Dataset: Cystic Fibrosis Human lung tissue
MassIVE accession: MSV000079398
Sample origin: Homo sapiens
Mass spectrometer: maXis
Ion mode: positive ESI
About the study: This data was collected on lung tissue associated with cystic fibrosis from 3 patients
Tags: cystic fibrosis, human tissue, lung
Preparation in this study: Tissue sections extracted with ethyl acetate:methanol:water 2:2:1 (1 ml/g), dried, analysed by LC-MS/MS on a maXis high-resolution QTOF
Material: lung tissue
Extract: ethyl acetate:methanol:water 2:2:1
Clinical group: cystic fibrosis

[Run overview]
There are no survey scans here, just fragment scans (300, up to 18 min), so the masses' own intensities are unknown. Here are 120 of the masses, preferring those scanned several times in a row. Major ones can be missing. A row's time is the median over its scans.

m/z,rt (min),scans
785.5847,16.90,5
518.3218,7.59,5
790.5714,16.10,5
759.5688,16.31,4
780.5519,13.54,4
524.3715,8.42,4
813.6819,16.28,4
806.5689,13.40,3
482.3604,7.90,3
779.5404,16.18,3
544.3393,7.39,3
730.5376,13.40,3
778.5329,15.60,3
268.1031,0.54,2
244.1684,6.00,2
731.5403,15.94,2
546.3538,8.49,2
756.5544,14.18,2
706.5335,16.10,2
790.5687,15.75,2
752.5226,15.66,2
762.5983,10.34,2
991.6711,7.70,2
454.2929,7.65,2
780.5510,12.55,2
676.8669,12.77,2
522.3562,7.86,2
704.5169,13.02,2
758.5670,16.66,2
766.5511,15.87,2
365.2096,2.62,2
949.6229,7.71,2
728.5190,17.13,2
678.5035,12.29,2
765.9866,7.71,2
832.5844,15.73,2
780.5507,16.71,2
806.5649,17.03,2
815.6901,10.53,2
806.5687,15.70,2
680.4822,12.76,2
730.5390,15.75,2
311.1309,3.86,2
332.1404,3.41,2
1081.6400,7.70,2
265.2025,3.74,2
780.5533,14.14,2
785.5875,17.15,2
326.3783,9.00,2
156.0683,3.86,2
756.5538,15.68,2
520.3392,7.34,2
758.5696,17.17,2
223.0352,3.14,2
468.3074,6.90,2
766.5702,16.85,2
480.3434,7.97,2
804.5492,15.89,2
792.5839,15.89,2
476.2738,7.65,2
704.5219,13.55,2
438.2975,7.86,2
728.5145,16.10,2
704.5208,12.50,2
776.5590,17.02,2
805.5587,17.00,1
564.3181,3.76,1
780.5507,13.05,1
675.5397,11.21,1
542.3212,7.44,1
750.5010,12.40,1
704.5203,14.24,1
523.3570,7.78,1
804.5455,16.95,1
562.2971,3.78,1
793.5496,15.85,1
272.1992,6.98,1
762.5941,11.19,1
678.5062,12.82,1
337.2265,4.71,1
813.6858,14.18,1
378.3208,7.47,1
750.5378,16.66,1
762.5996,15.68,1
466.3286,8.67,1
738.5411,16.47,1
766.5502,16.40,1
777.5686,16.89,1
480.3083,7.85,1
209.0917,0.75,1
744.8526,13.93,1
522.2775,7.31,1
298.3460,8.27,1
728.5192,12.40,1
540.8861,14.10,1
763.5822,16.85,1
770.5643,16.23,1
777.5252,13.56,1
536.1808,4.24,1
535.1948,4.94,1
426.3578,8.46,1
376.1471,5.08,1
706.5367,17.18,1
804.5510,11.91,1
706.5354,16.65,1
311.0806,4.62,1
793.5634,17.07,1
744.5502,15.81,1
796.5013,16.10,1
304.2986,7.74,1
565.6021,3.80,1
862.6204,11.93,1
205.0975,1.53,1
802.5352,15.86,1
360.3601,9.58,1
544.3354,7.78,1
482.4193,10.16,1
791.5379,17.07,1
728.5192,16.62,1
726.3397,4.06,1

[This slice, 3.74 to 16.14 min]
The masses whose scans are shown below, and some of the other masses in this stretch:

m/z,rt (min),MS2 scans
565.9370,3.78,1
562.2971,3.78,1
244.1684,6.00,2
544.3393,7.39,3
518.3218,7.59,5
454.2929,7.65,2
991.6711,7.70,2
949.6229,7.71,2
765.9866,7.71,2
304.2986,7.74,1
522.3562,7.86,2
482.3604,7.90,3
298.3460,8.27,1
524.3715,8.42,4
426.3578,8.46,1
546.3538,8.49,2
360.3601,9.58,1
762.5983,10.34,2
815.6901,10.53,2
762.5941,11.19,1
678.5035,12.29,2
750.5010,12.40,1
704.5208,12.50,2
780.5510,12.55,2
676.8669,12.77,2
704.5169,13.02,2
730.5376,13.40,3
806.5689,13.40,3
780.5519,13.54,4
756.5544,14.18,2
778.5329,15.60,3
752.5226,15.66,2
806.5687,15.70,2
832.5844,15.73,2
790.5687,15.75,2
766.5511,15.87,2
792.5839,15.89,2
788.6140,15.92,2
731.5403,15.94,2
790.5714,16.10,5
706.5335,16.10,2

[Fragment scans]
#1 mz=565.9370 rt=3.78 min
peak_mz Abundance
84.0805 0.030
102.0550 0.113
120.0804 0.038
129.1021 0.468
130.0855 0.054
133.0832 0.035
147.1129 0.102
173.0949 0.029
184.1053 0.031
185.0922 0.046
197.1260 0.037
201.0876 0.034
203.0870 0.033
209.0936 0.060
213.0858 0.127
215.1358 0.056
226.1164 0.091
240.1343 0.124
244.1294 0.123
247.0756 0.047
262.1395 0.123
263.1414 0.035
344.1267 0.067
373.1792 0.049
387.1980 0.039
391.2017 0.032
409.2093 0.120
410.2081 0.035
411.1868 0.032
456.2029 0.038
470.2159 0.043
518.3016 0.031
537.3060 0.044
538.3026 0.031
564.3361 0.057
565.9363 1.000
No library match. Formula: undetermined. Fragments with one fitting formula: 120.0804 C8H10N+, 102.0550 C4H8NO2+, 84.0805 C5H10N+.

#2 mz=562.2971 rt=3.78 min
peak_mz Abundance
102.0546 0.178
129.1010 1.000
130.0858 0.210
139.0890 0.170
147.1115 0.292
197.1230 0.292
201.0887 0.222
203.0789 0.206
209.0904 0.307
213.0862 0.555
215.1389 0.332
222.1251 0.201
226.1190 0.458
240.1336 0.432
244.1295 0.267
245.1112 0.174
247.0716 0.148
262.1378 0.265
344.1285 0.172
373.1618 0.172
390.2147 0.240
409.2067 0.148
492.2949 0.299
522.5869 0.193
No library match. Formula: undetermined. Fragments with one fitting formula: 147.1115 C6H15N2O2+, 102.0546 C4H8NO2+.

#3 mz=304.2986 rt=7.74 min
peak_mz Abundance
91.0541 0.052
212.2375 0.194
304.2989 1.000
Benzododecinium, CCCCCCCCCCCC[N+](C)(C)Cc1ccccc1 or a close isomer (C21H38N, [M]+). (p = 0.96). Likely class: Benzene and substituted derivatives.
Fragment ions:
91.0541 C7H7+
212.2375 C14H30N+ (C7H8 lost)
304.2989 C21H38N+ (precursor)

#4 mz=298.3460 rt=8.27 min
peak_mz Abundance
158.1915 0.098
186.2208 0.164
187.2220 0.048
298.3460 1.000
Ion formula C20H44N+; adduct and structure open. (p = 0.98). Likely class: Organonitrogen compounds. A better scan would help confirm this.
Fragment ions:
186.2208 C12H28N+
298.3460 C20H44N+ (precursor)

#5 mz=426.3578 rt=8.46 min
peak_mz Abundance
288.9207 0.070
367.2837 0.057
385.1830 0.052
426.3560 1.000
Tentative composition C25H48NO4+. A better scan would help confirm this.

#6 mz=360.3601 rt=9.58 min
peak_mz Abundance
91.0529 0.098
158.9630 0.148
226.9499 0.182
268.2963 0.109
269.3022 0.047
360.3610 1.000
Tentative composition C25H46N+.

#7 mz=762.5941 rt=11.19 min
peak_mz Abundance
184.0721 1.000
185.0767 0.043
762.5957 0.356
Tentative composition C42H85NO8P+. A better scan would help confirm this. (p = 0.54)

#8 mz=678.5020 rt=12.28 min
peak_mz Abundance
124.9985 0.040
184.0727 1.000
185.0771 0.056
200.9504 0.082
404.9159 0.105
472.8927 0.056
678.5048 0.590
Probably PC 28:0, C36H72NO8P, as [M+H]+. A better scan would help confirm this. (p = 0.83)

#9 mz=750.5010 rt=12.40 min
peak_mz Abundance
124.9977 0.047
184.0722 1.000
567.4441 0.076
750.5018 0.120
Tentative composition C40H74NNaO8P+. This ion alone may not settle the call. (p = 0.80)

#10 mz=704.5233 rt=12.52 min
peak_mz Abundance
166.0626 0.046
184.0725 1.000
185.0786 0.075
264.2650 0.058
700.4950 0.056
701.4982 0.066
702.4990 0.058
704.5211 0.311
Probably PC 30:1, C38H74NO8P, as [M+H]+. (p = 0.81).
Fragment ions:
166.0626 C5H13NO3P+
704.5211 C38H75NO8P+ (precursor)

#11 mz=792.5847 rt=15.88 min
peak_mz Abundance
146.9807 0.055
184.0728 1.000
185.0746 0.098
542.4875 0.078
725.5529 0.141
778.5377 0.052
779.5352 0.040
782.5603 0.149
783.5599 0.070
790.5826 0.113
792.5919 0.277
Tentative composition C46H83NO7P+. A better scan would help confirm this. (p = 0.69)

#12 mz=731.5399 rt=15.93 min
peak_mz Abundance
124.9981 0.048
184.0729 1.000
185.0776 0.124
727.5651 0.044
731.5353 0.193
Probably PC 32:2, C40H76NO8P, as [M+H]+. The selected precursor is its M+1 isotope peak. (p = 0.74)

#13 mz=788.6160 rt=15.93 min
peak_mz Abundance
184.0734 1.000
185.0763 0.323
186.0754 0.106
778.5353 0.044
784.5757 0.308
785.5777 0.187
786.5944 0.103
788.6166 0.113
Tentative composition C44H87NO8P+. A better scan would help confirm this.

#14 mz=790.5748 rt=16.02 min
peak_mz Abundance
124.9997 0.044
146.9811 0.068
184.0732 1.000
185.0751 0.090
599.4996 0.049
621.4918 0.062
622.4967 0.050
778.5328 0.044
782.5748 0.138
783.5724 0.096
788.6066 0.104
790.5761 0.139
Probably PC O-38:7, C46H80NO7P, as [M+H]+. (p = 0.86).
Fragment ions:
599.4996 C39H67O4+
790.5761 C46H81NO7P+ (precursor)

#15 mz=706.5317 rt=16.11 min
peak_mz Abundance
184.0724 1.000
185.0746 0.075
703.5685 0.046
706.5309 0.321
C38H77NO8P+; most likely C38H76NO8P as [M+H]+. No structure assigned. (p = 0.88) Likely class: Glycerophospholipids. A better scan would help confirm this.

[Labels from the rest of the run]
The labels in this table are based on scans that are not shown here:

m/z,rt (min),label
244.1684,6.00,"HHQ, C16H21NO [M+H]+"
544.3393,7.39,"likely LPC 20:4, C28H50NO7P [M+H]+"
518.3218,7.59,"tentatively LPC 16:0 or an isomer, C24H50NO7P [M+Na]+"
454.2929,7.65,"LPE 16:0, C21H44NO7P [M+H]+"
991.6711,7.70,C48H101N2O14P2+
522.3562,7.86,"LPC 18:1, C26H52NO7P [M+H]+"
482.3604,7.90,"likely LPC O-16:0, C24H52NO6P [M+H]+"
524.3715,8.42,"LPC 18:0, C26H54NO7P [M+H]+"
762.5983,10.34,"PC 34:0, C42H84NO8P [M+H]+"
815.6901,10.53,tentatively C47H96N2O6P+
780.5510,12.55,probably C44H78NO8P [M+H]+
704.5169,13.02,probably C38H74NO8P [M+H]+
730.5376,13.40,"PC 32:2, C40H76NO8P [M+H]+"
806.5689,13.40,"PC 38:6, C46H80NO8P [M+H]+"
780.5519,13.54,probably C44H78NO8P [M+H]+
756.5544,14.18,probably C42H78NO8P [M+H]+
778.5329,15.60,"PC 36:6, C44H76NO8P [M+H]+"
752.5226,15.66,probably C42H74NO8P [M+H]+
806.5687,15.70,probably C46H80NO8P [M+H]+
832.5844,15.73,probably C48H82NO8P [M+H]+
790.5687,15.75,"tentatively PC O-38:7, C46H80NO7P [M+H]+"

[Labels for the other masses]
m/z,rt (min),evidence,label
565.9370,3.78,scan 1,not assigned
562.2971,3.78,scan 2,not assigned
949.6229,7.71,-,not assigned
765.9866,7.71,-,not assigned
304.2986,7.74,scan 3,"Benzododecinium or an isomer, C21H38N [M]+, usually a lab contaminant"
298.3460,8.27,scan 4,probably C20H44N+
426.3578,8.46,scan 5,tentatively C25H48NO4+
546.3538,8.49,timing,probably [M+Na]+ of the molecule that gives 524.3715 (LPC 18:0)
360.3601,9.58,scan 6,tentatively C25H46N+
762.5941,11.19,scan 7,tentatively C42H85NO8P+
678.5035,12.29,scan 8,"likely PC 28:0, C36H72NO8P [M+H]+"
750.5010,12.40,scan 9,tentatively C40H74NNaO8P+
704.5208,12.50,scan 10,"likely PC 30:1, C38H74NO8P [M+H]+"
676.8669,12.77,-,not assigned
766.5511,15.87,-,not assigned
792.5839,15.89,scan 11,tentatively C46H83NO7P+
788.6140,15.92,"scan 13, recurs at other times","tentatively C44H87NO8P+ (perhaps background, or a peak's tail)"
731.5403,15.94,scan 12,perhaps an isotope peak of C40H77NO8P+
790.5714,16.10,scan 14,"likely PC O-38:7, C46H80NO7P [M+H]+"
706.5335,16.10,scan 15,probably C38H76NO8P [M+H]+

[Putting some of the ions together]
- At 8.42 min, 2 masses probably come from one molecule, LPC 18:0 (C26H54NO7P): 524.3715 [M+H]+ and 546.3538 [M+Na]+.